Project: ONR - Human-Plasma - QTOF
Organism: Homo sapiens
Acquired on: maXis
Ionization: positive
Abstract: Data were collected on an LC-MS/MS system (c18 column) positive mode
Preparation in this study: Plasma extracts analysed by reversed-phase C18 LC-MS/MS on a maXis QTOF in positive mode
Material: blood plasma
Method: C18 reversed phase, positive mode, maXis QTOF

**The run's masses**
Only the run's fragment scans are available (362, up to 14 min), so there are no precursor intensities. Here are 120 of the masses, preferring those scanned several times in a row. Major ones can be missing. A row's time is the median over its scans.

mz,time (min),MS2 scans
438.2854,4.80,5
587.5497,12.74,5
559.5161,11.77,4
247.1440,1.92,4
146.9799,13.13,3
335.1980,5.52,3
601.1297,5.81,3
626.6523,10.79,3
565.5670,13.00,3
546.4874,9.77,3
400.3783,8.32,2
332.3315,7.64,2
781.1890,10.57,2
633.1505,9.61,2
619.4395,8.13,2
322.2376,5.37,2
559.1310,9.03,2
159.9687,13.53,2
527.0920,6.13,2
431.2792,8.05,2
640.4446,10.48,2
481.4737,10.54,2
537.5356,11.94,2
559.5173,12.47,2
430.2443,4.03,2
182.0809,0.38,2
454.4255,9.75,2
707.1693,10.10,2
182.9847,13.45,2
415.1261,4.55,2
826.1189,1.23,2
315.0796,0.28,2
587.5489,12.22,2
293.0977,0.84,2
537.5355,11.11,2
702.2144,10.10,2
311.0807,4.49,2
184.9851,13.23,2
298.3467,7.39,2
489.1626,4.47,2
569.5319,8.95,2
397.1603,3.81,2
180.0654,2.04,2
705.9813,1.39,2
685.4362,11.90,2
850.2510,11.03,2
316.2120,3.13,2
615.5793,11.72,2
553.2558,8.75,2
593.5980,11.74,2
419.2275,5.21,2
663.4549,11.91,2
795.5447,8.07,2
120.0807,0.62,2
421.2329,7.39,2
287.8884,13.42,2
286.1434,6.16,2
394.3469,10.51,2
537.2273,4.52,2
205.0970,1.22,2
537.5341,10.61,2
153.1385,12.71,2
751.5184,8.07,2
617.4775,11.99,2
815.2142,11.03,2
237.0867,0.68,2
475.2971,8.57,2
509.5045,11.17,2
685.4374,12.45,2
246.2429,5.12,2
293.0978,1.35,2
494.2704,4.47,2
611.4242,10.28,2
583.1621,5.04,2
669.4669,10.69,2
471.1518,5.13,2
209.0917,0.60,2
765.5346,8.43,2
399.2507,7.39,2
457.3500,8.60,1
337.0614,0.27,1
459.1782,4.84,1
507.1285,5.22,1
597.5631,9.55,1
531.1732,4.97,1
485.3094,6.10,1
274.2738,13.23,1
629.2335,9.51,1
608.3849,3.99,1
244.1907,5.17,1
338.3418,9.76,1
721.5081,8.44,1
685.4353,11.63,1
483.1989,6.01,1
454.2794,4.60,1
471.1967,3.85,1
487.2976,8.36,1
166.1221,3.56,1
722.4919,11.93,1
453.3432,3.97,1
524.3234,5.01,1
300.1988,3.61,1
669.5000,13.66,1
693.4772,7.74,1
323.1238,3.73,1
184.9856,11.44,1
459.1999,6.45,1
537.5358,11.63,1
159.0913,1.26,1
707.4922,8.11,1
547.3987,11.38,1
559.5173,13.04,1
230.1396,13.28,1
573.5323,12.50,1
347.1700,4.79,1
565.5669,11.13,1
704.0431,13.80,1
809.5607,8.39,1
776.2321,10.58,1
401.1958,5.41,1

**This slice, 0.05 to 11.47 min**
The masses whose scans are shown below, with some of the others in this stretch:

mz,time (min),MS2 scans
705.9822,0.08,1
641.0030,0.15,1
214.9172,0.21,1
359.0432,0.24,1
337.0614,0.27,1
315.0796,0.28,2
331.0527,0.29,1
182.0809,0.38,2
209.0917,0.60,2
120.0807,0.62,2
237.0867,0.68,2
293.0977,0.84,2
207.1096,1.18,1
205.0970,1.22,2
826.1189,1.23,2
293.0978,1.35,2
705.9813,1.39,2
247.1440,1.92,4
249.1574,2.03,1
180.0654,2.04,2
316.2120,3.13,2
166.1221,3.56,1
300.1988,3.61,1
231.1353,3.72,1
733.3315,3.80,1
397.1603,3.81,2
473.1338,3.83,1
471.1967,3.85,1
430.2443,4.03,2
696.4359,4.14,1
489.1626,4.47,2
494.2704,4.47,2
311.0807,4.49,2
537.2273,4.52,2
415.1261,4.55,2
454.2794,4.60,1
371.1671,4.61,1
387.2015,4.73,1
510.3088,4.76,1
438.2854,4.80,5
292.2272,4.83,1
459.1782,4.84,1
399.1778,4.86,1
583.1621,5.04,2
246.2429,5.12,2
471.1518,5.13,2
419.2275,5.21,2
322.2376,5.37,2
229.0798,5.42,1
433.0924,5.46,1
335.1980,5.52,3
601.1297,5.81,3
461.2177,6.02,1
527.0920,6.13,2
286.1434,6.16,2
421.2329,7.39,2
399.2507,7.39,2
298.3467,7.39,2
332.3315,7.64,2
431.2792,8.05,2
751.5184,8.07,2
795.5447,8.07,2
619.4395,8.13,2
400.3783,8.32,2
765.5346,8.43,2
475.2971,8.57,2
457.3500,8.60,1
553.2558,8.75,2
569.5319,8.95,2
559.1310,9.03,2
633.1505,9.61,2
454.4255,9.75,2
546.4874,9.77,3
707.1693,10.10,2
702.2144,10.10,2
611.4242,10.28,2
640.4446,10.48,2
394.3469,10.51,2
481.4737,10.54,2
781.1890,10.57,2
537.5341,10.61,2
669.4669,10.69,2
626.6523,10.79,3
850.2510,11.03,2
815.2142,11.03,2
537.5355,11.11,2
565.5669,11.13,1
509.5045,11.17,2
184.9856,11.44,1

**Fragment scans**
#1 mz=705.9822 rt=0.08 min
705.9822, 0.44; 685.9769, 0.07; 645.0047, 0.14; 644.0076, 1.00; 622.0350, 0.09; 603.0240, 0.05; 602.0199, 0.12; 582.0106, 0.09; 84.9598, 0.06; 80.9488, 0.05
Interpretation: Unassigned.

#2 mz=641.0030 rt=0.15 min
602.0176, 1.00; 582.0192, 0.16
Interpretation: Likely inorganic or metal-containing ion. This scan alone may not settle the call.

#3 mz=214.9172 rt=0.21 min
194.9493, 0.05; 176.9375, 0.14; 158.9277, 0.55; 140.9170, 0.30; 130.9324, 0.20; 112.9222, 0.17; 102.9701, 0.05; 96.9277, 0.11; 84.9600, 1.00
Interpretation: Likely inorganic or metal-containing ion.

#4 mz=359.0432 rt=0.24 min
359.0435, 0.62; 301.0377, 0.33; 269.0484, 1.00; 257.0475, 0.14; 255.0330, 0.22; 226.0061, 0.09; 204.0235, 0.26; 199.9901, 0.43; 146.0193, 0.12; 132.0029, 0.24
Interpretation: Tentative formulas, best first: C9H12N4NaO10+, score 0.18.

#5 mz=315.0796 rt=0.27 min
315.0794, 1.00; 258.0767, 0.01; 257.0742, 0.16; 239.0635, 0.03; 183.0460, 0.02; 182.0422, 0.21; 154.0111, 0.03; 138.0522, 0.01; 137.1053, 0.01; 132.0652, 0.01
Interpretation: Putatively EDTA (C10H16N2O8, [M+Na]+): O=C(O)CN(CCN(CC(=O)O)CC(=O)O)CC(=O)O. Belongs to Organic acids and derivatives / Carboxylic acids and derivatives.
Fragment ions: 138.0522 C5H9NNaO2+; 154.0111 C4H5NNaO4+; 182.0422 C6H9NNaO4+; 239.0635 C8H12N2NaO5+ (loss of C2H4O3); 257.0742 C8H14N2NaO6+ (loss of C2H2O2); 315.0794 C10H16N2NaO8+ (precursor)

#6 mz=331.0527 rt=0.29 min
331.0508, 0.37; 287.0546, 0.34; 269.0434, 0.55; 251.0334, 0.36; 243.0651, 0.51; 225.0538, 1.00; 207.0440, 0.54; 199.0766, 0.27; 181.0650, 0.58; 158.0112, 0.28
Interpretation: Appears at about the same time as scan 5, and together they fit one molecule, C10H16N2O8, as [M+Na]+ there and [M+K]+ here. Without that clue: Likely calcium adduct ion: CaC12H19O6S+.

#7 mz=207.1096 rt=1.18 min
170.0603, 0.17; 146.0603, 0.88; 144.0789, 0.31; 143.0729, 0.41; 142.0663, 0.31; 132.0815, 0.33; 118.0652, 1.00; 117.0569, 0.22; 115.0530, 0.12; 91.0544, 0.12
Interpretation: Unknown.

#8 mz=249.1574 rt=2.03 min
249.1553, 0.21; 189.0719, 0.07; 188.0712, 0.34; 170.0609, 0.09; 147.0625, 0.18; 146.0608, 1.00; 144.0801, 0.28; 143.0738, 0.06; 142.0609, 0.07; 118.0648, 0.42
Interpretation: Low-mass fragments fit 144.0801 C10H10N+.

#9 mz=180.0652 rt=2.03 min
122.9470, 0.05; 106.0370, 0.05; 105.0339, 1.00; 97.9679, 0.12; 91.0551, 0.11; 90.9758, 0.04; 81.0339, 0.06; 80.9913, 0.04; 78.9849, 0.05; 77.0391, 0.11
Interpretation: Ion formula C9H10NO3+; adduct and structure open. Likely class: Benzene and substituted derivatives. This scan alone may not settle the call.
Fragment ions: 77.0391 C6H5+; 81.0339 C5H5O+ (loss of C4H5NO2); 105.0339 C7H5O+ (loss of C2H5NO2)

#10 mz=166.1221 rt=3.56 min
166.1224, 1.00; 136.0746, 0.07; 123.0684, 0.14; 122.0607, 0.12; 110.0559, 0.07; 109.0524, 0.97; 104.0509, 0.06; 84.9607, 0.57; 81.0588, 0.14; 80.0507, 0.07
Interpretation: Ion formula probably C10H16NO+. This spectrum alone may not be enough to confirm it.
Fragment ions: 109.0524 C6H7NO+•; 122.0607 C7H8NO+ (loss of C3H8); 123.0684 C7H9NO+•; 136.0746 C8H10NO+ (loss of C2H6); 166.1224 C10H16NO+ (precursor)

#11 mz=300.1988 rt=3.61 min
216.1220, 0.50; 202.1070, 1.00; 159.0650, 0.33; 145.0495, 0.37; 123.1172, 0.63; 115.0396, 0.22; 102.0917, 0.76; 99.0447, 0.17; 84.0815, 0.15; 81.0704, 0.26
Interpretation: Likely magnesium adduct ion: MgC12H31NO4Na+.

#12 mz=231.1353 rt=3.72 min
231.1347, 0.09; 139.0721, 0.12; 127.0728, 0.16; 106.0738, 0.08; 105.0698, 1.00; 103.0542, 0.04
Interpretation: Ion C11H15N6+, likely [M+H]+ of C11H14N6; structure open. Likely class: Benzene and substituted derivatives.
Chance of each structure for C11H14N6 [M+H]+: 2-N-[(2-methylphenyl)methyl]-1,3,5-triazine-2,4,6-triamine, Cc1ccccc1CNc1nc(N)nc(N)n1, p=50%; 2-N-[(4-methylphenyl)methyl]-1,3,5-triazine-2,4,6-triamine, Cc1ccc(CNc2nc(N)nc(N)n2)cc1, p=4%; other, p=46%

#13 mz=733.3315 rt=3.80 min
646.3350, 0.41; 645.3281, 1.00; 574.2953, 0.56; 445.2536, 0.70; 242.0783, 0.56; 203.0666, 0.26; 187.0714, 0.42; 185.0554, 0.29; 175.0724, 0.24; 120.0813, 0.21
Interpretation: Low-mass fragments fit 120.0813 C8H10N+.

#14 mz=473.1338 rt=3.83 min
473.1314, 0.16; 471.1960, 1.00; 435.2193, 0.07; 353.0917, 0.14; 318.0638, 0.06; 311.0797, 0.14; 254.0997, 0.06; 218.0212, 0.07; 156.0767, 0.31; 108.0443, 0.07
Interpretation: Ion C18H25N4O9S+, likely [M+H]+ of C18H24N4O9S; structure open.

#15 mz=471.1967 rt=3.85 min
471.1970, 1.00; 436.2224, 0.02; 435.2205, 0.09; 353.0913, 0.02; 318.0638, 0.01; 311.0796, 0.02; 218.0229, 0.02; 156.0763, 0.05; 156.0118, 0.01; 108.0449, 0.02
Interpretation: Precursor loses HCl to 435.2205. Low-mass fragments fit 156.0763 C6H10N3O2+, 108.0449 C6H6NO+.

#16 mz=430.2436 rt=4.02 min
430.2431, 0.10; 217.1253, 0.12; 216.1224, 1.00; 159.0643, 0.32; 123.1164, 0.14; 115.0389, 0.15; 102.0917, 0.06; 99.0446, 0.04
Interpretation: Likely COC(=O)CCC(=O)OCCN1C(C)(C)CC(OC(=O)CCC(=O)OC)CC1(C)C (C21H35NO8, [M+H]+). Likely class: Carboxylic acids and derivatives.
Chance of each structure for C21H35NO8 [M+H]+: COC(=O)CCC(=O)OCCN1C(C)(C)CC(OC(=O)CCC(=O)OC)CC1(C)C, p=78%; other, p=22%
Fragment ions: 99.0446 C5H7O2+; 102.0917 C5H12NO+; 115.0389 C5H7O3+; 123.1164 C9H15+; 159.0643 C7H11O4+; 216.1224 C10H18NO4+; 430.2431 C21H36NO8+ (precursor)

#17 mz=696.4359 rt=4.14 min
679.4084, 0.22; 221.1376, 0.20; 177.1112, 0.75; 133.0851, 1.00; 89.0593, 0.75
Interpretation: Likely HO-PEG15-OH, OCCOCCOCCOCCOCCOCCOCCOCCOCCOCCOCCOCCOCCOCCOCCO (C30H62O16, [M+NH4]+). Likely class: Organooxygen compounds.
Chance of each structure for C30H62O16 [M+NH4]+: HO-PEG15-OH, OCCOCCOCCOCCOCCOCCOCCOCCOCCOCCOCCOCCOCCOCCOCCO, p=89%; other, p=11%
Fragment ions: 89.0593 C4H9O2+; 133.0851 C6H13O3+; 177.1112 C8H17O4+; 221.1376 C10H21O5+; 679.4084 C30H63O16+ (loss of NH3)

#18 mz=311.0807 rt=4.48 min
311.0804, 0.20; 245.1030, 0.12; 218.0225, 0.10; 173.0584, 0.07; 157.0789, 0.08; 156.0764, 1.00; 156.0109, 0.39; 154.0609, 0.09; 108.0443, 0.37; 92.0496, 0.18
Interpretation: Likely Sulfadimethoxine, COc1cc(NS(=O)(=O)c2ccc(N)cc2)nc(OC)n1 (C12H14N4O4S, [M+H]+). Likely class: Benzene and substituted derivatives.
Chance of each structure for C12H14N4O4S [M+H]+: Sulfadimethoxine, COc1cc(NS(=O)(=O)c2ccc(N)cc2)nc(OC)n1, p=79%; sulphamoprine, COc1cc(OC)nc(NS(=O)(=O)c2ccc(N)cc2)n1, p=9%; Sulfadoxine, COc1ncnc(NS(=O)(=O)c2ccc(N)cc2)c1OC, p=5%; other, p=7%
Fragment ions: 92.0496 C6H6N+; 108.0443 C6H6NO+; 154.0609 C6H8N3O2+; 156.0109 C6H6NO2S+; 156.0764 C6H10N3O2+; 218.0225 C6H8N3O4S+ (loss of C6H7N); 245.1030 C12H13N4O2+ (loss of H2O2S); 311.0804 C12H15N4O4S+ (precursor)

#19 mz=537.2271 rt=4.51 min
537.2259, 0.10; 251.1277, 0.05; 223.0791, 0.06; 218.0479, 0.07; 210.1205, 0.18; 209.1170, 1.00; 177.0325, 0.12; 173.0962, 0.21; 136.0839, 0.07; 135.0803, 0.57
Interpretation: Ion C26H37N2O8S+, likely [M+H]+ of C26H36N2O8S; structure open.
Chance of each structure for C26H36N2O8S [M+H]+: CC(C)(c1ccc(OCC(O)CO)cc1)c1ccc(OCC(O)CSCC(N)C(=O)NCC(=O)O)cc1 (in silico), p=16%; other, p=84%
Fragment ions: 135.0803 C9H11O+; 173.0962 C12H13O+; 209.1170 C12H17O3+; 218.0479 C8H12NO4S+; 223.0791 C12H15O2S+; 251.1277 C14H19O4+; 537.2259 C26H37N2O8S+ (precursor)

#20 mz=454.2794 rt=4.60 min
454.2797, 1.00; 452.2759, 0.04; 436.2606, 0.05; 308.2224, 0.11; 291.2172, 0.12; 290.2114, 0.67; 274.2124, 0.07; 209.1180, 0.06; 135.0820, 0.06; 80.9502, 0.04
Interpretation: Ion C24H40NO7+, likely [M+H]+ of C24H39NO7; structure open.
Fragment ions: 209.1180 C12H17O3+; 290.2114 C18H28NO2+; 308.2224 C18H30NO3+

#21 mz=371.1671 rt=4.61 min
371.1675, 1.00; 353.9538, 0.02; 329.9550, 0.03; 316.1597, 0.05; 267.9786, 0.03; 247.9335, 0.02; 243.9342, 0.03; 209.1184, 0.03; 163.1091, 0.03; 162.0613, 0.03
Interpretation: Ion formula probably C16H28NaO8+. This scan alone may not settle the call.

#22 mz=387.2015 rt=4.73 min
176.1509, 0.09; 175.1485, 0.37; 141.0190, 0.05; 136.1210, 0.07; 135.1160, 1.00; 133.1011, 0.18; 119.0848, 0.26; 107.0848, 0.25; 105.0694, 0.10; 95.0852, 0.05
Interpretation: Ion C19H31O8+, likely [M+H]+ of C19H30O8; structure open.
Fragment ions: 95.0852 C7H11+; 105.0694 C8H9+; 107.0848 C8H11+; 119.0848 C9H11+; 133.1011 C10H13+; 135.1160 C10H15+; 141.0190 C6H5O4+; 175.1485 C13H19+

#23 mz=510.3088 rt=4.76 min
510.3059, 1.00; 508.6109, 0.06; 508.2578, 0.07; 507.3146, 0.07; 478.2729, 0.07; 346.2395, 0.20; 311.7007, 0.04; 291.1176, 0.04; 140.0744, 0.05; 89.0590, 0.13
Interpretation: Ion formula probably C27H44NO8+. This scan alone may not settle the call.

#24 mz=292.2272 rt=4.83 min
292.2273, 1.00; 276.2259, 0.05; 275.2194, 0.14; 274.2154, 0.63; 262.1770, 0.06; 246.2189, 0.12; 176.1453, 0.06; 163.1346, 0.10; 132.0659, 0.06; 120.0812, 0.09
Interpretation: Ion C18H30NO2+, likely [M+H]+ of C18H29NO2; structure open. This scan alone may not settle the call.
Fragment ions: 120.0812 C8H10N+; 163.1346 C11H17N+•; 274.2154 C18H28NO+ (loss of H2O); 292.2273 C18H30NO2+ (precursor)

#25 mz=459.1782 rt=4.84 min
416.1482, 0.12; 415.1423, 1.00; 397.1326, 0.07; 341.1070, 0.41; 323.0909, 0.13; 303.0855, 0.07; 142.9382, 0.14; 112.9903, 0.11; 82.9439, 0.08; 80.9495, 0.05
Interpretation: No confident match or formula.

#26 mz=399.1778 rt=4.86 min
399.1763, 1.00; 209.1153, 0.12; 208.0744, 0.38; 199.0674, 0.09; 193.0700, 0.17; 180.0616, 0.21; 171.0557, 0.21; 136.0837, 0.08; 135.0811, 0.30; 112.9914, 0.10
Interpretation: Ion formula C21H28NaO6+; adduct and structure open.

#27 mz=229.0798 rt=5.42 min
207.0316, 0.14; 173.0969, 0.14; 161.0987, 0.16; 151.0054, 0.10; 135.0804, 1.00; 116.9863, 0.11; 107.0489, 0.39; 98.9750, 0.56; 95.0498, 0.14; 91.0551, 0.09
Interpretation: Not annotated.

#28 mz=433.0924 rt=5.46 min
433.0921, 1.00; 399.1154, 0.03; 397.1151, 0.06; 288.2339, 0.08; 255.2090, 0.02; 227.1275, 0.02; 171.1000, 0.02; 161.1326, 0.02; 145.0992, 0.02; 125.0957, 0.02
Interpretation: Precursor loses HCl to 397.1151. Low-mass fragments fit 161.1326 C12H17+.

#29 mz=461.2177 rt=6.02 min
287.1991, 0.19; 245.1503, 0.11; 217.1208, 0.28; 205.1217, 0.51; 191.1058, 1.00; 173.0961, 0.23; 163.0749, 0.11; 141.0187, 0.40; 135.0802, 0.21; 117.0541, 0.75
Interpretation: Tentative formulas, best first: C26H29N4O4+, score 0.56. The first would be C26H28N4O4 as [M+H]+. If C26H29N4O4+: peaks explained: 245.1503 C11H21N2O4+, 205.1217 C13H17O2+, 191.1058 C12H15O2+, 173.0961 C12H13O+, 163.0749 C10H11O2+, 141.0187 C6H5O4+, 135.0802 C9H11O+, 117.0541 C5H9O3+.

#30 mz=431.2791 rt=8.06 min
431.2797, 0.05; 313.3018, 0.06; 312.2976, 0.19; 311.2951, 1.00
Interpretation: Tentative formulas, best first: C26H39O5+, score 0.26.

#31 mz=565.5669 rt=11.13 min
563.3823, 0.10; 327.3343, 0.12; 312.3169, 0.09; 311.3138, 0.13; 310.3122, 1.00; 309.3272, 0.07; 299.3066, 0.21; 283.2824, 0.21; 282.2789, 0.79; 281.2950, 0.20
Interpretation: Ion formula probably C36H73N2O2+. This spectrum alone may not be enough to confirm it.

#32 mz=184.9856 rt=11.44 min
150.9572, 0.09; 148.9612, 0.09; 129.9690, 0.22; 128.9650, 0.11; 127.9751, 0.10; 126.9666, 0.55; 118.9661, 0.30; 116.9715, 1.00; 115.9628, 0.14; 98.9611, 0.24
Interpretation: Likely inorganic or metal-containing ion.

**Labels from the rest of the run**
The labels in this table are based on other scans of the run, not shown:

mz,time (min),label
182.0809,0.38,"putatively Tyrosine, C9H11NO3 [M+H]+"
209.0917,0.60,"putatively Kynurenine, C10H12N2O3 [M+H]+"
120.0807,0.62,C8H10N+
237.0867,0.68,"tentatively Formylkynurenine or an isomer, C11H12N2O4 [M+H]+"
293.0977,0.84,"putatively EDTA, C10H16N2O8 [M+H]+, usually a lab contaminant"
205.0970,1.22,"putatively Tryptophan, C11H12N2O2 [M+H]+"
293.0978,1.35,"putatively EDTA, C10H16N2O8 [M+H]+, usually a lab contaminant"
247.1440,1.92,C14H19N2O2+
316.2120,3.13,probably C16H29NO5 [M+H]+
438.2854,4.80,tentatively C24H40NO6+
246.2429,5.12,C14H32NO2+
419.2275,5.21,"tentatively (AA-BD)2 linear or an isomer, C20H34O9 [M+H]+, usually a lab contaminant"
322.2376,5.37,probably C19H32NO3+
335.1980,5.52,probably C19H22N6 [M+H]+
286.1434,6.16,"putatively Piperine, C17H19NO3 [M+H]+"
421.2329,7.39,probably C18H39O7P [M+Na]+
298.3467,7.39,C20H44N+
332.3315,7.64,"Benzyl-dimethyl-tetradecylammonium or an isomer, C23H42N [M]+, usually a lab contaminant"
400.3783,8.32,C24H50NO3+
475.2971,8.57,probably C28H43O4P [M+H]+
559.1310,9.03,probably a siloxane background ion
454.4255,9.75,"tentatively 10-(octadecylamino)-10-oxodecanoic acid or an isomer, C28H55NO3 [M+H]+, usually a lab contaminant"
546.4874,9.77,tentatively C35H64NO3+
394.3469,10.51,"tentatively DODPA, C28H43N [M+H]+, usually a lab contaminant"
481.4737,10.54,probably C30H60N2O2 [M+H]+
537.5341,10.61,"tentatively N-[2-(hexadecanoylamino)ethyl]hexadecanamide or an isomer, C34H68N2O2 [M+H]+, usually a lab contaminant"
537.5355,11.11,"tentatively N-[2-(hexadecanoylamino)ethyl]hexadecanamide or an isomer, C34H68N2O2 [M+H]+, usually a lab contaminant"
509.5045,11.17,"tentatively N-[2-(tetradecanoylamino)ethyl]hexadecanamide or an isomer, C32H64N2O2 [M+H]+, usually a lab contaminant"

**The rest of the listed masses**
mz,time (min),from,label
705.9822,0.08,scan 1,unassigned
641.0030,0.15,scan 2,probably an inorganic or metal-containing ion
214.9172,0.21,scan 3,probably an inorganic or metal-containing ion
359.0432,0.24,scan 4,unassigned
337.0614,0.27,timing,"probably [M+2Na-H]+ of the molecule that gives 315.0796 (putatively EDTA), usually a lab contaminant"
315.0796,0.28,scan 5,"putatively EDTA, C10H16N2O8 [M+Na]+, usually a lab contaminant"
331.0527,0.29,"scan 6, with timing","probably [M+K]+ of the molecule that gives 315.0796 (putatively EDTA), usually a lab contaminant"
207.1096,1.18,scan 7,unassigned
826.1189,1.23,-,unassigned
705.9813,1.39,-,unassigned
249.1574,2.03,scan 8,unassigned
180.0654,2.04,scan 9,probably C9H10NO3+
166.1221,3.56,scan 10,tentatively C10H16NO+
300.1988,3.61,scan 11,probably a magnesium adduct ion
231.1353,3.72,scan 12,probably C11H14N6 [M+H]+
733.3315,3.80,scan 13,unassigned
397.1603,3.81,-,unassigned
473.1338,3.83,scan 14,probably C18H24N4O9S [M+H]+
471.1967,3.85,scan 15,unassigned
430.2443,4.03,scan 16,"likely COC(=O)CCC(=O)OCCN1C(C)(C)CC(OC(=O)CCC(=O)OC)CC1(C)C, C21H35NO8 [M+H]+, usually a lab contaminant"
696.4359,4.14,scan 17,"likely HO-PEG15-OH, C30H62O16 [M+NH4]+, usually a lab contaminant"
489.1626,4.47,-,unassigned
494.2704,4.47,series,"probably an ethoxylated polymer, in a series with steps of C2H4O"
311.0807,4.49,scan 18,"likely Sulfadimethoxine, C12H14N4O4S [M+H]+, often an added standard"
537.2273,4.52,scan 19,probably C26H36N2O8S [M+H]+
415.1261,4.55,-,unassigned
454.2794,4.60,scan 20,probably C24H39NO7 [M+H]+
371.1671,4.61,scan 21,tentatively C16H28NaO8+
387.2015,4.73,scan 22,probably C19H30O8 [M+H]+
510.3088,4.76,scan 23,tentatively C27H44NO8+
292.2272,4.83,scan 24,probably C18H29NO2 [M+H]+
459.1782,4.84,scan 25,unassigned
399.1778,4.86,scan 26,probably C21H28NaO6+
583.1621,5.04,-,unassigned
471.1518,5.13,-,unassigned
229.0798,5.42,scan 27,unassigned
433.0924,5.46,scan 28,unassigned
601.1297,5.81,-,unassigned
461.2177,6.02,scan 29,unassigned
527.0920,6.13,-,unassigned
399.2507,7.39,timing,probably [M+H]+ of the molecule that gives 421.2329 (C18H39O7P)
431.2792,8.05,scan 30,unassigned
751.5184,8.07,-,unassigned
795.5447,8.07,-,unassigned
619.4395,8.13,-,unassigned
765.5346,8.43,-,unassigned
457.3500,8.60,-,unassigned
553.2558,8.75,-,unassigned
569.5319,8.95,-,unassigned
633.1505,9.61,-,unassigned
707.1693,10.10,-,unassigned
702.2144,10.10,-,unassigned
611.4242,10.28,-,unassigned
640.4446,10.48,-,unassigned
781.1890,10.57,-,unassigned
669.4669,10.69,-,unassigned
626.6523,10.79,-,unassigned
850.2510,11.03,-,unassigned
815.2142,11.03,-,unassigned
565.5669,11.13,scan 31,tentatively C36H73N2O2+
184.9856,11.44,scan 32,probably an inorganic or metal-containing ion

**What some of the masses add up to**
- At 0.28 min, 3 masses probably come from one molecule, putatively EDTA (C10H16N2O8), usually a lab contaminant: 315.0796 [M+Na]+, 331.0527 [M+K]+ and 337.0614 [M+2Na-H]+.
- At 7.39 min, 2 masses probably come from one molecule, C18H39O7P: 421.2329 [M+Na]+ and 399.2507 [M+H]+.